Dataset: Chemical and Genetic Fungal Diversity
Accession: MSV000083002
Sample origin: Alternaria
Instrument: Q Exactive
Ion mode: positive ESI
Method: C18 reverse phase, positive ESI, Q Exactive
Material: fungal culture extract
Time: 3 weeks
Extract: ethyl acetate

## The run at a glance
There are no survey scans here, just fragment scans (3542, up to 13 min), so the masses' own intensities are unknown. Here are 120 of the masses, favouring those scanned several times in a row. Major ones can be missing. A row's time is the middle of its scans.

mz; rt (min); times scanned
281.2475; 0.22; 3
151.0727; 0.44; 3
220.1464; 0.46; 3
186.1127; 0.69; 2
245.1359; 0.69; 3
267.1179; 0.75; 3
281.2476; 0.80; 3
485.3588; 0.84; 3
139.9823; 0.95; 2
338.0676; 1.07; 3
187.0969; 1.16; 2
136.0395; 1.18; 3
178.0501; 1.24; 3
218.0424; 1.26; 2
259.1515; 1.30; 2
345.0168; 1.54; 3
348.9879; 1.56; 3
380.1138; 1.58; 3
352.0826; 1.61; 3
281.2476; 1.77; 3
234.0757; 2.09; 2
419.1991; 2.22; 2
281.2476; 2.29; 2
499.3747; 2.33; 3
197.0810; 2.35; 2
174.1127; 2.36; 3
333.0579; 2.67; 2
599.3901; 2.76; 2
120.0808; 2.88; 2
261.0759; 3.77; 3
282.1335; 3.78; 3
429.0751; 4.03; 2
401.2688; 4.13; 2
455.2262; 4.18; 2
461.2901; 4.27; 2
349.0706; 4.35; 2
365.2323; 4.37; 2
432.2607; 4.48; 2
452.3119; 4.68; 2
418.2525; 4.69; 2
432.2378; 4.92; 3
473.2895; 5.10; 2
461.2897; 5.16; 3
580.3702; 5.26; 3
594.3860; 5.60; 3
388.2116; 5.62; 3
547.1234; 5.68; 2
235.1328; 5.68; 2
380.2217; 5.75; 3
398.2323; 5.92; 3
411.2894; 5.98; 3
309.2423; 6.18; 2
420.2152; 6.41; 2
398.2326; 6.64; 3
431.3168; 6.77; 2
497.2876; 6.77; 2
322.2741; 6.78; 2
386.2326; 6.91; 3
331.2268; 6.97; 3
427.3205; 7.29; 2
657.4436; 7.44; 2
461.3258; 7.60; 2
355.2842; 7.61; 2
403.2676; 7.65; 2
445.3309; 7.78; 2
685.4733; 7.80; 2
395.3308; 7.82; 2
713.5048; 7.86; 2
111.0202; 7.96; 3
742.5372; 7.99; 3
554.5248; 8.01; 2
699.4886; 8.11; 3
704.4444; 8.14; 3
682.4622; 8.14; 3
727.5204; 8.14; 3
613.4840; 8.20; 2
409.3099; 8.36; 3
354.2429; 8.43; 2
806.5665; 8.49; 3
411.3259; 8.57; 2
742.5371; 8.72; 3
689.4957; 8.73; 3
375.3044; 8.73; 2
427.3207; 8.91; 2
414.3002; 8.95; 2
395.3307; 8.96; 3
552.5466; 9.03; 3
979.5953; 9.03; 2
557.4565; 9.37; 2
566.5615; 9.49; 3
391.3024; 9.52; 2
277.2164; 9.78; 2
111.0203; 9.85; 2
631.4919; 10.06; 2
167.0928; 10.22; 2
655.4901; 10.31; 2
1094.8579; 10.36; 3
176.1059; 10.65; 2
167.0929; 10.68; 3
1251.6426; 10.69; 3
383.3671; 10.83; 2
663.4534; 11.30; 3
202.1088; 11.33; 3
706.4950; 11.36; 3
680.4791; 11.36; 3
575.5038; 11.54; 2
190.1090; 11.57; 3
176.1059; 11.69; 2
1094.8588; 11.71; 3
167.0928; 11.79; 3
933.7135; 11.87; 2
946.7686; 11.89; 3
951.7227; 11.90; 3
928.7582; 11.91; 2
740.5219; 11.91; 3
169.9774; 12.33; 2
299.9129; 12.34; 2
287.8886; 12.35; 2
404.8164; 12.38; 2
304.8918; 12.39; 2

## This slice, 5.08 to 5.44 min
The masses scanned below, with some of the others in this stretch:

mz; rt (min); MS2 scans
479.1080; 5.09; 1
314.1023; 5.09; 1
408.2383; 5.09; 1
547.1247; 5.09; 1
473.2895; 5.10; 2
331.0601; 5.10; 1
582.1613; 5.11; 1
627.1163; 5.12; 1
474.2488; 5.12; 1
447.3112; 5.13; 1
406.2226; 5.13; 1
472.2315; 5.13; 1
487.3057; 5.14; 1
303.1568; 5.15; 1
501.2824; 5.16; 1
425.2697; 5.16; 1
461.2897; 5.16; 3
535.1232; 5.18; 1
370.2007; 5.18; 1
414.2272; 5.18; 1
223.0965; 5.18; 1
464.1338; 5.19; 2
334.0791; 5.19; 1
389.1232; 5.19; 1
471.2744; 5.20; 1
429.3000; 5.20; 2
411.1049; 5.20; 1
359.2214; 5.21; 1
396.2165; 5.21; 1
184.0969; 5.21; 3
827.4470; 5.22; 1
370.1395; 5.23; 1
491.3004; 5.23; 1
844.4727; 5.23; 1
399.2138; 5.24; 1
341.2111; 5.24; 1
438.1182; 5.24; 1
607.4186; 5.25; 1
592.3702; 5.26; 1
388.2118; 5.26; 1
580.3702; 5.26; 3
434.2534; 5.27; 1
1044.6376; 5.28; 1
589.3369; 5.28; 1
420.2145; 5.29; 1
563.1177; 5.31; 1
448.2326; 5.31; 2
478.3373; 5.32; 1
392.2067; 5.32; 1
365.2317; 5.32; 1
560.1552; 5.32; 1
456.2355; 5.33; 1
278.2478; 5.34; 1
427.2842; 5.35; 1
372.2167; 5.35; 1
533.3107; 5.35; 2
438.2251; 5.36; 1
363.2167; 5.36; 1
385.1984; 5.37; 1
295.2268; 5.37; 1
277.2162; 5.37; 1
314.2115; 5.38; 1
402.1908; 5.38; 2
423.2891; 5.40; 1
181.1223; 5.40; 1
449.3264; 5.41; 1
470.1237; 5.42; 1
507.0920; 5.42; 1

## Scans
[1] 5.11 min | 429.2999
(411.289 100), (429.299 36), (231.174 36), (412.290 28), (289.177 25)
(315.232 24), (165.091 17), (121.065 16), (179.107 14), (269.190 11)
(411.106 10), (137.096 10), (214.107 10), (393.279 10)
Composition C27H41O4+; not identified further. (p = 1.00).
Peaks:
121.065 = C8H9O+
137.096 = C9H13O+
165.091 = C10H13O2+
179.107 = C11H15O2+
231.174 = C16H23O+ (loss of C11H18O3)
269.190 = C19H25O+ (loss of C8H16O3)
315.232 = C21H31O2+ (loss of C6H10O2)
393.279 = C27H37O2+ (loss of 2 H2O)
411.289 = C27H39O3+ (loss of H2O)
429.299 = C27H41O4+ precursor

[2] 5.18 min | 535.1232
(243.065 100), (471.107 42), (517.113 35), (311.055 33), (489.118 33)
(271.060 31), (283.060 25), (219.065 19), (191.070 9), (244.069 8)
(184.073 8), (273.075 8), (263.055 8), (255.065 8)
Likely formula C28H22O11 ([M+H]+, ion C28H23O11+). (p = 0.95).
Peaks:
191.070 = C11H11O3+
219.065 = C12H11O4+
243.065 = C14H11O4+
255.065 = C15H11O4+
263.055 = C13H11O6+
271.060 = C15H11O5+
273.075 = C15H13O5+
283.060 = C16H11O5+
311.055 = C17H11O6+
471.107 = C27H19O8+ (loss of CH2O2 + H2O)
489.118 = C27H21O9+ (loss of CH2O2)
517.113 = C28H21O10+ (loss of H2O)
Possible structures for C28H22O11 [M+H]+ (probability):
ustilaginoidin I, Cc1cc(=O)c2c(O)c3c(cc2o1)C(c1c(O)cc(O)c2c(O)c4c(cc12)OC(CO)CC4=O)C(O)=CC3O, p=0.19
something else, p=0.81

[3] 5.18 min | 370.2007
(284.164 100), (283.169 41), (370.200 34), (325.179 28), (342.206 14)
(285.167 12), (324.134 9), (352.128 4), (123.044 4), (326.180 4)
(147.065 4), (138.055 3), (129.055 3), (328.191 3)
Tentative composition C22H28NO4+. (p = 0.63).
Peaks:
123.044 = C7H7O2+
283.169 = C19H23O2+ (loss of C3H5NO2)
284.164 = C18H22NO2+ (loss of C4H6O2)
325.179 = C21H25O3+ (loss of CH3NO)
342.206 = C21H28NO3+ (loss of CO)
370.200 = C22H28NO4+ precursor

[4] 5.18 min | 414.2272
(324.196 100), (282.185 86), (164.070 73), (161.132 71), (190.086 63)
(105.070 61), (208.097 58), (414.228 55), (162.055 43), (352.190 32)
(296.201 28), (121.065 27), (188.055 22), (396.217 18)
Composition C24H32NO5+; not identified further. (p = 0.99).
Peaks:
105.070 = C8H9+
121.065 = C8H9O+
161.132 = C12H17+
162.055 = C9H8NO2+
164.070 = C9H10NO2+
188.055 = C7H10NO5+
190.086 = C11H12NO2+
208.097 = C11H14NO3+
282.185 = C19H24NO+ (loss of C5H8O4)
296.201 = C20H26NO+ (loss of C4H6O4)
324.196 = C21H26NO2+ (loss of C3H6O3)
352.190 = C22H26NO3+ (loss of C2H6O2)
396.217 = C24H30NO4+ (loss of H2O)
414.228 = C24H32NO5+ precursor

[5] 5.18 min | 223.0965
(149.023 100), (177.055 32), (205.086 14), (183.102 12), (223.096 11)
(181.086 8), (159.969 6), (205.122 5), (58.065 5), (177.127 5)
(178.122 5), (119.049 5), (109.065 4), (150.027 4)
[M+H]+ of C12H14O4; best candidate, uncertain: Diethyl phthalate, CCOC(=O)c1ccccc1C(=O)OCC. (p = 0.65).
Peaks:
109.065 = C7H9O+ (loss of C5H6O3)
119.049 = C8H7O+ (loss of C4H8O3)
149.023 = C8H5O3+ (loss of C4H10O)
177.055 = C10H9O3+ (loss of C2H6O)
181.086 = C10H13O3+ (loss of C2H2O)
205.086 = C12H13O3+ (loss of H2O)
223.096 = C12H15O4+ precursor
Possible structures for C12H14O4 [M+H]+ (probability):
Diethyl phthalate, CCOC(=O)c1ccccc1C(=O)OCC, p=0.65
something else, p=0.35

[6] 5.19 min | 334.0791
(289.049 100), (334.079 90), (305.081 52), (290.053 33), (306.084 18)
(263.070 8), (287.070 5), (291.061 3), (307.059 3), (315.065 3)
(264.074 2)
Tentative composition C20H13O5+. What was isolated is the M+1 isotope of that ion. (p = 0.80)

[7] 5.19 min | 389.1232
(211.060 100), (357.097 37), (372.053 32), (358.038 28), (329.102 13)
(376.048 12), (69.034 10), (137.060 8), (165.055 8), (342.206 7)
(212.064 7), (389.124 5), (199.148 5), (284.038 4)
Likely 3-O-methylfunicone, CC=Cc1occ(C(=O)c2c(OC)cc(OC)cc2C(=O)OC)c(=O)c1OC (C20H20O8, [M+H]+). (p = 0.75). Class: Organooxygen compounds.
Peaks:
69.034 = C4H5O+
137.060 = C8H9O2+
165.055 = C9H9O3+ (piece *c1coc(C=CC)c(OC)c1=O)
211.060 = C10H11O5+ (loss of C10H10O3)
329.102 = C18H17O6+ (piece *c1cc(OC)cc(OC)c1C(=O)c1coc(C=CC)c(OC)c1=O)
357.097 = C19H17O7+ (loss of CH4O)
389.124 = C20H21O8+ precursor
Possible structures for C20H20O8 [M+H]+ (probability):
3-O-methylfunicone, CC=Cc1occ(C(=O)c2c(OC)cc(OC)cc2C(=O)OC)c(=O)c1OC, p=0.75
COC(=O)c1cc(OC)c(C2OC(=O)c3c(OC)cc(OC)cc32)c(OC)c1, p=0.06
COC(=O)c1c(OC)cc2c(c1C)Oc1cc(OC)c(OC)c(C)c1C(=O)O2, p=0.04
something else, p=0.15

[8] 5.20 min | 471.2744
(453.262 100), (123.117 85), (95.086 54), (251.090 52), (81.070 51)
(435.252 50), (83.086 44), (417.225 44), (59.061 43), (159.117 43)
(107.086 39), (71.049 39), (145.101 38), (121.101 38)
Composition C28H39O6+; not identified further. (p = 0.97).
Peaks:
71.049 = C4H7O+
81.070 = C6H9+
83.086 = C6H11+
95.086 = C7H11+
107.086 = C8H11+
121.101 = C9H13+
123.117 = C9H15+
145.101 = C11H13+
159.117 = C12H15+
435.252 = C28H35O4+ (loss of 2 H2O)
453.262 = C28H37O5+ (loss of H2O)

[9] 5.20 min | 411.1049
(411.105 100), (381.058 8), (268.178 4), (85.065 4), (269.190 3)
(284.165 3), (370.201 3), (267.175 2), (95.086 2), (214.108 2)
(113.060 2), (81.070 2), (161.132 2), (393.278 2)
Elutes with scan 7, and the two masses fit one molecule, C20H20O8, as [M+H]+ there and [M+Na]+ here. The ion is then C20H20NaO8+.
Peaks:
81.070 = C6H9+
85.065 = C5H9O+
95.086 = C7H11+
113.060 = C6H9O2+
161.132 = C12H17+
381.058 = C18H14NaO8+ (loss of C2H6)
411.105 = C20H20NaO8+ precursor

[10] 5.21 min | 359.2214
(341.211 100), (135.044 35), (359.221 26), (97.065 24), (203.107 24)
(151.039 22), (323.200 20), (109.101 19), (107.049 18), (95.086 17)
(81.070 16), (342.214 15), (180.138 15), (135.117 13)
Composition C22H31O4+; not identified further. (p = 1.00).
Peaks:
81.070 = C6H9+
95.086 = C7H11+
97.065 = C6H9O+
107.049 = C7H7O+
109.101 = C8H13+
135.044 = C8H7O2+
135.117 = C10H15+
151.039 = C8H7O3+
203.107 = C13H15O2+ (loss of C9H16O2)
323.200 = C22H27O2+ (loss of 2 H2O)
341.211 = C22H29O3+ (loss of H2O)
359.221 = C22H31O4+ precursor

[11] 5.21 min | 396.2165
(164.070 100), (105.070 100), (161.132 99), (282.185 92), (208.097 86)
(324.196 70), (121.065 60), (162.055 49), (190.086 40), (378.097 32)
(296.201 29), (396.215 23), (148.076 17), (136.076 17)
Tentative composition C24H30NO4+. (p = 0.56).
Peaks:
105.070 = C8H9+
121.065 = C8H9O+
136.076 = C8H10NO+
148.076 = C9H10NO+
161.132 = C12H17+
162.055 = C9H8NO2+
164.070 = C9H10NO2+
190.086 = C11H12NO2+
208.097 = C11H14NO3+ (loss of C13H16O)
282.185 = C19H24NO+ (loss of C5H6O3)
296.201 = C20H26NO+ (loss of C4H4O3)
324.196 = C21H26NO2+ (loss of C3H4O2)
396.215 = C24H30NO4+ precursor

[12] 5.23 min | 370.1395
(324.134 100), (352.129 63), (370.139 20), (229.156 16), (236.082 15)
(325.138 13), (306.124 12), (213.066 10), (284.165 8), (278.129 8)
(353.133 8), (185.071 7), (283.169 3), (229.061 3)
Likely formula C19H19N3O5 ([M+H]+, ion C19H20N3O5+). (p = 0.99).
Peaks:
185.071 = C11H9N2O+ (loss of C8H11NO4)
213.066 = C12H9N2O2+ (loss of C7H11NO3)
236.082 = C14H10N3O+ (loss of C5H10O4)
278.129 = C17H16N3O+ (loss of C2H4O4)
306.124 = C18H16N3O2+ (loss of CH2O2 + H2O)
324.134 = C18H18N3O3+ (loss of CH2O2)
352.129 = C19H18N3O4+ (loss of H2O)
370.139 = C19H20N3O5+ precursor

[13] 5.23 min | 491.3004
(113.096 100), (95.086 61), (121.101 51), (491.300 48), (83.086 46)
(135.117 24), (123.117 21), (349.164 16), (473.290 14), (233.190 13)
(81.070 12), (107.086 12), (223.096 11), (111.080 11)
Composition C28H43O7+; not identified further. (p = 0.93).
Peaks:
81.070 = C6H9+
83.086 = C6H11+
95.086 = C7H11+
107.086 = C8H11+
111.080 = C7H11O+
113.096 = C7H13O+
121.101 = C9H13+
123.117 = C9H15+
135.117 = C10H15+
223.096 = C12H15O4+
233.190 = C16H25O+
349.164 = C19H25O6+ (loss of C9H18O)
473.290 = C28H41O6+ (loss of H2O)
491.300 = C28H43O7+ precursor

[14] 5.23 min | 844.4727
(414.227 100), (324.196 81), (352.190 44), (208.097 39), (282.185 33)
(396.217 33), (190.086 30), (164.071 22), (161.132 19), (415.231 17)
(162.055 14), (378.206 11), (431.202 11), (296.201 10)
Tentative composition C48H66N3O10+. This ion alone may not settle the call. (p = 0.63).
Peaks:
161.132 = C12H17+
162.055 = C9H8NO2+
164.071 = C9H10NO2+
190.086 = C11H12NO2+
208.097 = C11H14NO3+
282.185 = C19H24NO+
296.201 = C20H26NO+
324.196 = C21H26NO2+
352.190 = C22H26NO3+
378.206 = C24H28NO3+
396.217 = C24H30NO4+
414.227 = C24H32NO5+
431.202 = C19H31N2O9+

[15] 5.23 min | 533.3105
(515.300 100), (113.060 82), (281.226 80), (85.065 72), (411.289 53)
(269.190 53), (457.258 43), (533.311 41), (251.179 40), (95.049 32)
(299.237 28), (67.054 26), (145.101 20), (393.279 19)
Composition C30H45O8+; not identified further. (p = 0.99).
Peaks:
67.054 = C5H7+
85.065 = C5H9O+
95.049 = C6H7O+
113.060 = C6H9O2+
145.101 = C11H13+
251.179 = C19H23+
269.190 = C19H25O+
281.226 = C21H29+
299.237 = C21H31O+
393.279 = C27H37O2+ (loss of C3H8O6)
411.289 = C27H39O3+ (loss of C3H6O5)
457.258 = C27H37O6+ (loss of C3H8O2)
515.300 = C30H43O7+ (loss of H2O)
533.311 = C30H45O8+ precursor

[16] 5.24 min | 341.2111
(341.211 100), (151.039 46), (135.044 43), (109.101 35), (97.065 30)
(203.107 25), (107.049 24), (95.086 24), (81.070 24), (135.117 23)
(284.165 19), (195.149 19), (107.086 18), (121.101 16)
Composition C22H29O3+; not identified further. (p = 1.00).
Peaks:
81.070 = C6H9+
95.086 = C7H11+
97.065 = C6H9O+
107.049 = C7H7O+
107.086 = C8H11+
109.101 = C8H13+
121.101 = C9H13+
135.044 = C8H7O2+
135.117 = C10H15+
151.039 = C8H7O3+ (loss of C14H22)
203.107 = C13H15O2+ (loss of C9H14O)
341.211 = C22H29O3+ precursor

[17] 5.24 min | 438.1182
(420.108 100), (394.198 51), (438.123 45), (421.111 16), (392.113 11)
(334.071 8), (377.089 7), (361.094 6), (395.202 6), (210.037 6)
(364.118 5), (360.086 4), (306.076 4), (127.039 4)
Likely formula C23H19NO8 ([M+H]+, ion C23H20NO8+). (p = 0.96).
Peaks:
306.076 = C18H12NO4+ (loss of C5H8O4)
334.071 = C19H12NO5+ (loss of C4H8O3)
360.086 = C21H14NO5+ (loss of C2H6O3)
364.118 = C21H18NO5+ (loss of C2H2O3)
392.113 = C22H18NO6+ (loss of CH2O2)
420.108 = C23H18NO7+ (loss of H2O)
438.123 = C23H20NO8+ precursor

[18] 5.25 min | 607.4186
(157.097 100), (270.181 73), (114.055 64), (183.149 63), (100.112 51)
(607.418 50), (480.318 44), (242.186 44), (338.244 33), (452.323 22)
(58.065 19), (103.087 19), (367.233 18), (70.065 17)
Likely formula C31H54N6O6 ([M+H]+, ion C31H55N6O6+). (p = 0.99).
Peaks:
58.065 = C3H8N+
70.065 = C4H8N+
100.112 = C6H14N+
103.087 = C4H11N2O+
114.055 = C5H8NO2+
157.097 = C7H13N2O2+
183.149 = C10H19N2O+
242.186 = C12H24N3O2+
270.181 = C13H24N3O3+
338.244 = C18H32N3O3+
367.233 = C18H31N4O4+
452.323 = C23H42N5O4+ (loss of C8H13NO2)
480.318 = C24H42N5O5+ (loss of C7H13NO)
607.418 = C31H55N6O6+ precursor

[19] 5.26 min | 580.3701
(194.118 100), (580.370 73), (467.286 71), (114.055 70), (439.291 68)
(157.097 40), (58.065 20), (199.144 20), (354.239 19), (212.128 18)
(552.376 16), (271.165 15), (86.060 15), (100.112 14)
[M+H]+ of destruxin B2 (C29H49N5O7); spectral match. CC(C)CC1OC(=O)CCNC(=O)C(C)N(C)C(=O)C(C(C)C)N(C)C(=O)C(C(C)C)NC(=O)C2CCCN2C1=O. Class: Organic acids and derivatives > Peptidomimetics.
Peaks:
58.065 = C3H8N+
86.060 = C4H8NO+
114.055 = C5H8NO2+
157.097 = C7H13N2O2+
194.118 = C11H16NO2+
199.144 = C10H19N2O2+
212.128 = C11H18NO3+
271.165 = C13H23N2O4+
354.239 = C18H32N3O4+
439.291 = C22H39N4O5+ (loss of C7H11NO2)
467.286 = C23H39N4O6+ (loss of C6H11NO)
580.370 = C29H50N5O7+ precursor

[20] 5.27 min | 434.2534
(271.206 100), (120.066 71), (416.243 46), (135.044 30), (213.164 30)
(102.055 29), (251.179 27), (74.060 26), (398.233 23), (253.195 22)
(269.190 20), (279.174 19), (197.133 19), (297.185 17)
Likely formula C24H35NO6 ([M+H]+, ion C24H36NO6+). (p = 0.89).
Peaks:
74.060 = C3H8NO+
102.055 = C4H8NO2+
120.066 = C4H10NO3+
135.044 = C8H7O2+
197.133 = C15H17+
213.164 = C16H21+
251.179 = C19H23+ (loss of C5H13NO6)
253.195 = C19H25+ (loss of C5H11NO6)
269.190 = C19H25O+ (loss of C5H11NO5)
271.206 = C19H27O+ (loss of C5H9NO5)
297.185 = C20H25O2+ (loss of C4H11NO4)
398.233 = C24H32NO4+ (loss of 2 H2O)
416.243 = C24H34NO5+ (loss of H2O)

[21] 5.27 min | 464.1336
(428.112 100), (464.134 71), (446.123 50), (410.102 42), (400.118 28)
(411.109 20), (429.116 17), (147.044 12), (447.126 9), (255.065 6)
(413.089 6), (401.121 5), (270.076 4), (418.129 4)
Composition C25H22NO8+; not identified further. (p = 0.99).
Peaks:
147.044 = C9H7O2+
255.065 = C15H11O4+
400.118 = C24H18NO5+ (loss of CH2O2 + H2O)
410.102 = C25H16NO5+ (loss of 3 H2O)
411.109 = C22H19O8+ (loss of C3H3N)
428.112 = C25H18NO6+ (loss of 2 H2O)
446.123 = C25H20NO7+ (loss of H2O)
464.134 = C25H22NO8+ precursor

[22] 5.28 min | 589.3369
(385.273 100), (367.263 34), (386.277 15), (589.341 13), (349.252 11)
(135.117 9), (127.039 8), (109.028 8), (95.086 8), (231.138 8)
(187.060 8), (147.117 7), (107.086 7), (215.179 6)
Likely formula C33H48O9 ([M+H]+, ion C33H49O9+). (p = 0.91).
Peaks:
95.086 = C7H11+
107.086 = C8H11+
109.028 = C6H5O2+
127.039 = C6H7O3+
135.117 = C10H15+
147.117 = C11H15+
187.060 = C8H11O5+
215.179 = C16H23+
231.138 = C15H19O2+
349.252 = C25H33O+
367.263 = C25H35O2+
385.273 = C25H37O3+
589.341 = C33H49O9+ precursor

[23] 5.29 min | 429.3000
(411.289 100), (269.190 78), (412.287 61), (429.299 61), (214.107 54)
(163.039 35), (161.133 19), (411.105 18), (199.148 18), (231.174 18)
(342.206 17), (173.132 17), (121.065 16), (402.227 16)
Composition C27H41O4+; not identified further. (p = 0.93).
Peaks:
121.065 = C8H9O+
161.133 = C12H17+
163.039 = C9H7O3+
173.132 = C13H17+
199.148 = C15H19+
231.174 = C16H23O+ (loss of C11H18O3)
269.190 = C19H25O+ (loss of C8H16O3)
411.289 = C27H39O3+ (loss of H2O)
429.299 = C27H41O4+ precursor

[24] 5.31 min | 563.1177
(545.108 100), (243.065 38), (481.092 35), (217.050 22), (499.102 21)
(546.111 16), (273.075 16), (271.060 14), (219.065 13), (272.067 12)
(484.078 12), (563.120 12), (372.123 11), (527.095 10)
Likely formula C29H22O12 ([M+H]+, ion C29H23O12+). (p = 0.97).
Peaks:
217.050 = C12H9O4+
219.065 = C12H11O4+
243.065 = C14H11O4+
271.060 = C15H11O5+
272.067 = C15H12O5+•
273.075 = C15H13O5+
481.092 = C28H17O8+
484.078 = C27H16O9+•
499.102 = C28H19O9+ (loss of CH2O2 + H2O)
545.108 = C29H21O11+ (loss of H2O)
563.120 = C29H23O12+ precursor

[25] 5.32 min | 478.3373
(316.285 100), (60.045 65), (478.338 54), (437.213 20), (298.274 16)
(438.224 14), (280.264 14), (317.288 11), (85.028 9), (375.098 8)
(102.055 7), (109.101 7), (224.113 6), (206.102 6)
Tentatively the lipid HexCer 18:0;O2 (C24H47NO8, [M+H]+). (p = 0.59).
Peaks:
60.045 = C2H6NO+
85.028 = C4H5O2+
102.055 = C4H8NO2+
109.101 = C8H13+
206.102 = C8H16NO5+
224.113 = C8H18NO6+
280.264 = C18H34NO+ (loss of C6H14O7)
298.274 = C18H36NO2+ (loss of C6H12O6)
316.285 = C18H38NO3+ (loss of C6H10O5)
478.338 = C24H48NO8+ precursor

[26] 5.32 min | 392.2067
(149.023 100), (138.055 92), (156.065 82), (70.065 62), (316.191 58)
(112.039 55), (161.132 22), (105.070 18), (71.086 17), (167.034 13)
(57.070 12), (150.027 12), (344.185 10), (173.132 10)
Likely formula C21H29NO6 ([M+H]+, ion C21H30NO6+). (p = 0.82).
Peaks:
57.070 = C4H9+
70.065 = C4H8N+
71.086 = C5H11+
105.070 = C8H9+
112.039 = C5H6NO2+
138.055 = C7H8NO2+
149.023 = C8H5O3+
156.065 = C7H10NO3+
161.132 = C12H17+
167.034 = C8H7O4+
173.132 = C13H17+
316.191 = C19H26NO3+ (loss of C2H4O3)
344.185 = C20H26NO4+ (loss of CH4O2)

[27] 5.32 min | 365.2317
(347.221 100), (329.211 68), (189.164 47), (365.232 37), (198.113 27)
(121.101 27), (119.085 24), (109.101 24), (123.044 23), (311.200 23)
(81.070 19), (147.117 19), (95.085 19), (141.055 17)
Composition C21H33O5+; not identified further. (p = 1.00).
Peaks:
81.070 = C6H9+
95.085 = C7H11+
109.101 = C8H13+
119.085 = C9H11+
121.101 = C9H13+
123.044 = C7H7O2+
141.055 = C7H9O3+
147.117 = C11H15+
189.164 = C14H21+ (loss of C7H12O5)
311.200 = C21H27O2+ (loss of 3 H2O)
329.211 = C21H29O3+ (loss of 2 H2O)
347.221 = C21H31O4+ (loss of H2O)
365.232 = C21H33O5+ precursor

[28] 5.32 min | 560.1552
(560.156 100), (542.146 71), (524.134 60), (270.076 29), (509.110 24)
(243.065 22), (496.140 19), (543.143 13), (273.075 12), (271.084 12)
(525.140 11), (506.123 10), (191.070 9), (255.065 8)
Composition C30H26NO10+; not identified further. (p = 0.98). Class: Benzoxazines.
Peaks:
191.070 = C11H11O3+
243.065 = C14H11O4+
255.065 = C15H11O4+
270.076 = C15H12NO4+
271.084 = C15H13NO4+•
273.075 = C15H13O5+
496.140 = C29H22NO7+ (loss of CH2O2 + H2O)
506.123 = C30H20NO7+ (loss of 3 H2O)
509.110 = C29H19NO8+•
524.134 = C30H22NO8+ (loss of 2 H2O)
542.146 = C30H24NO9+ (loss of H2O)
560.156 = C30H26NO10+ precursor

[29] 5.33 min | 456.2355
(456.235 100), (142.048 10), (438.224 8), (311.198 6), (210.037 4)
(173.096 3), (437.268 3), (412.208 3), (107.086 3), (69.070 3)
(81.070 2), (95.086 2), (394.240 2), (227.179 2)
Comes out with scan 20, and together they fit one molecule, C24H35NO6, as [M+H]+ there and [M+Na]+ here. The ion is then C24H35NNaO6+.
Peaks:
69.070 = C5H9+
81.070 = C6H9+
95.086 = C7H11+
107.086 = C8H11+
142.048 = C4H9NNaO3+
173.096 = C12H13O+
210.037 = C7H9NNaO5+
227.179 = C17H23+
311.198 = C19H28NaO2+ (loss of C5H7NO4)
412.208 = C22H31NNaO5+ (loss of C2H4O)
456.235 = C24H35NNaO6+ precursor

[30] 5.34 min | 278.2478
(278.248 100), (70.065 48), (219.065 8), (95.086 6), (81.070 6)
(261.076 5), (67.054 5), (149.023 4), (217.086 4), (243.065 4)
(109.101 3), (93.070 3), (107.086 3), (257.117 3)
Likely formula C18H31NO ([M+H]+, ion C18H32NO+). (p = 0.84).
Peaks:
67.054 = C5H7+
70.065 = C4H8N+
81.070 = C6H9+ (loss of C12H23NO)
93.070 = C7H9+ (loss of C11H23NO)
95.086 = C7H11+ (loss of C11H21NO)
107.086 = C8H11+ (loss of C10H21NO)
109.101 = C8H13+ (loss of C10H19NO)
278.248 = C18H32NO+ precursor

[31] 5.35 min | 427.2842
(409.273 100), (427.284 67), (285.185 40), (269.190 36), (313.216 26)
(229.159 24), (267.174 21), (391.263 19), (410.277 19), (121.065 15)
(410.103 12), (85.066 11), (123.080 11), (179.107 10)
Composition C27H39O4+; not identified further. (p = 1.00).
Peaks:
121.065 = C8H9O+
123.080 = C8H11O+
179.107 = C11H15O2+
229.159 = C16H21O+ (loss of C11H18O3)
267.174 = C19H23O+ (loss of C8H16O3)
269.190 = C19H25O+ (loss of C8H14O3)
285.185 = C19H25O2+ (loss of C8H14O2)
313.216 = C21H29O2+ (loss of C6H10O2)
391.263 = C27H35O2+ (loss of 2 H2O)
409.273 = C27H37O3+ (loss of H2O)
427.284 = C27H39O4+ precursor

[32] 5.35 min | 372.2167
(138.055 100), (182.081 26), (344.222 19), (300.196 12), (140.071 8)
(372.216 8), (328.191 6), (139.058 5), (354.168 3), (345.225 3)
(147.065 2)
Composition C22H30NO4+; not identified further. (p = 0.95).
Peaks:
138.055 = C7H8NO2+
140.071 = C7H10NO2+
182.081 = C9H12NO3+ (loss of C13H18O)
300.196 = C19H26NO2+ (loss of C3H4O2)
328.191 = C20H26NO3+ (loss of C2H4O)
344.222 = C21H30NO3+ (loss of CO)
372.216 = C22H30NO4+ precursor

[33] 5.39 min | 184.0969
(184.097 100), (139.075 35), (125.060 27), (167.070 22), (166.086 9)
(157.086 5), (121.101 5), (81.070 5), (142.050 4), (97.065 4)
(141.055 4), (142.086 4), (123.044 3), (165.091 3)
Likely formula C9H13NO3 ([M+H]+, ion C9H14NO3+). (p = 0.93).
Peaks:
81.070 = C6H9+ (loss of C3H5NO3)
97.065 = C6H9O+ (loss of C3H5NO2)
123.044 = C7H7O2+ (loss of C2H7NO)
125.060 = C7H9O2+ (loss of C2H5NO)
139.075 = C8H11O2+ (loss of CH3NO)
141.055 = C7H9O3+ (loss of C2H5N)
142.050 = C6H8NO3+ (loss of C3H6)
142.086 = C7H12NO2+ (loss of C2H2O)
157.086 = C8H13O3+ (loss of HCN)
166.086 = C9H12NO2+ (loss of H2O)
167.070 = C9H11O3+ (loss of NH3)
184.097 = C9H14NO3+ precursor
Possible structures for C9H13NO3 [M+H]+ (probability):
3-Aipta, CC(=O)C1=C(O)C(C(C)C)NC1=O, p=0.20
something else, p=0.80

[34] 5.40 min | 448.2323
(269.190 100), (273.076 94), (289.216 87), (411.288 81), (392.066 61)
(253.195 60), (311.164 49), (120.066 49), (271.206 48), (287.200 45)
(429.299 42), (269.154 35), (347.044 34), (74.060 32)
Tentative composition C24H34NO7+. (p = 0.59).
Peaks:
74.060 = C3H8NO+
120.066 = C4H10NO3+
253.195 = C19H25+ (loss of C5H9NO7)
269.154 = C18H21O2+ (loss of C6H13NO5)
269.190 = C19H25O+ (loss of C5H9NO6)
271.206 = C19H27O+ (loss of C5H7NO6)
273.076 = C15H13O5+ (loss of C9H21NO2)
287.200 = C19H27O2+ (loss of C5H7NO5)
289.216 = C19H29O2+ (loss of C5H5NO5)
311.164 = C20H23O3+ (loss of C4H11NO4)

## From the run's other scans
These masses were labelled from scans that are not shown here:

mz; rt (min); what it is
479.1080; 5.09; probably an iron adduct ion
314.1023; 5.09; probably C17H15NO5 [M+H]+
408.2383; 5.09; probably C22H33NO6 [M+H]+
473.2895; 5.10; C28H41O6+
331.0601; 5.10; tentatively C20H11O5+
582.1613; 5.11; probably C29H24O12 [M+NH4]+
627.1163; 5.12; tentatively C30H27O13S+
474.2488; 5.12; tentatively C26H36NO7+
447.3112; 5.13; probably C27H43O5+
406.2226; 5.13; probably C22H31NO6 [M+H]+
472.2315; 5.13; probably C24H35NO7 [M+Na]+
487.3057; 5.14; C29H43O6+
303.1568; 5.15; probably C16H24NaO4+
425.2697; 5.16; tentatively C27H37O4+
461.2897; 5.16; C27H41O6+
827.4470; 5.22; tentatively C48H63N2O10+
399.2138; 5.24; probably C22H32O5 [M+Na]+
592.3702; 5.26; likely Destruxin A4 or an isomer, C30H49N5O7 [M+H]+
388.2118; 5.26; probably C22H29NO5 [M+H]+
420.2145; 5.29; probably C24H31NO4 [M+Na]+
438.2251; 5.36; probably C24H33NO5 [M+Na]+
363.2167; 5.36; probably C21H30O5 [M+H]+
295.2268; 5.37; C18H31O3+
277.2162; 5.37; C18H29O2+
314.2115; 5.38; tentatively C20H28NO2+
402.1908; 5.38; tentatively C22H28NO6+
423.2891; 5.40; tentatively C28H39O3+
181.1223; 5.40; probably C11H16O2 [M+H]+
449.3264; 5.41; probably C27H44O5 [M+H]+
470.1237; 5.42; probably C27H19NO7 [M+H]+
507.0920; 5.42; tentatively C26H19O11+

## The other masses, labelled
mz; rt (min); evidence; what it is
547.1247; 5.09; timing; probably [M+H-H2O]+ of the molecule that gives 582.1613 (C29H24O12)
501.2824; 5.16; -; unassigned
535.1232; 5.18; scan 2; probably C28H22O11 [M+H]+
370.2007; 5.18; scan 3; tentatively C22H28NO4+
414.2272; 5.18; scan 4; C24H32NO5+
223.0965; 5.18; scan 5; tentatively Diethyl phthalate, C12H14O4 [M+H]+, usually a lab contaminant
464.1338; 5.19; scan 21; C25H22NO8+
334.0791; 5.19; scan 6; perhaps an isotope peak of C20H13O5+
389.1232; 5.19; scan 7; likely 3-O-methylfunicone, C20H20O8 [M+H]+
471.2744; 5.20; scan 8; C28H39O6+
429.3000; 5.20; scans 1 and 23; C27H41O4+
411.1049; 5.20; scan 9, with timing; probably [M+Na]+ of the molecule that gives 389.1232 (likely 3-O-methylfunicone)
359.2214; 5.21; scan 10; C22H31O4+
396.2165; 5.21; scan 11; tentatively C24H30NO4+
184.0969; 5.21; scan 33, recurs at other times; probably C9H13NO3 [M+H]+ (perhaps background, or a peak's tail)
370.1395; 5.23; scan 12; probably C19H19N3O5 [M+H]+
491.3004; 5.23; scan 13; C28H43O7+
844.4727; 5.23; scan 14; tentatively C48H66N3O10+
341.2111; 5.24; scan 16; C22H29O3+
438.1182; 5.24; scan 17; probably C23H19NO8 [M+H]+
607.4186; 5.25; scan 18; probably C31H54N6O6 [M+H]+
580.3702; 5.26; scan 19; putatively destruxin B2, C29H49N5O7 [M+H]+
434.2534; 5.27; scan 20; probably C24H35NO6 [M+H]+
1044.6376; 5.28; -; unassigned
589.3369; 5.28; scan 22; probably C33H48O9 [M+H]+
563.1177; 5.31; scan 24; probably C29H22O12 [M+H]+
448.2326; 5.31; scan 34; tentatively C24H34NO7+
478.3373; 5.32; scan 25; tentatively HexCer 18:0;O2, C24H47NO8 [M+H]+
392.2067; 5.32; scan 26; probably C21H29NO6 [M+H]+
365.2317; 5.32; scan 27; C21H33O5+
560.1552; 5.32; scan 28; C30H26NO10+
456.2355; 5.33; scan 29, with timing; probably [M+Na]+ of the molecule that gives 434.2534 (C24H35NO6)
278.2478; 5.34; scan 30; probably C18H31NO [M+H]+
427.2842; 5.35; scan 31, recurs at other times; C27H39O4+ (perhaps background, or a peak's tail)
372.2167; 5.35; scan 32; C22H30NO4+
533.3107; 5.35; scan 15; C30H45O8+
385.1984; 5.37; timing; probably [M+Na]+ of the molecule that gives 363.2167 (C21H30O5)

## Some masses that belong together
- At 5.11 min, 2 masses probably come from one molecule, C29H24O12: 582.1613 [M+NH4]+ and 547.1247 [M+H-H2O]+.
- At 5.19 min, 2 masses probably come from one molecule, likely 3-O-methylfunicone (C20H20O8): 389.1232 [M+H]+ and 411.1049 [M+Na]+.
- At 5.27 min, 2 masses probably come from one molecule, C24H35NO6: 434.2534 [M+H]+ and 456.2355 [M+Na]+.
- At 5.36 min, 2 masses probably come from one molecule, C21H30O5: 363.2167 [M+H]+ and 385.1984 [M+Na]+.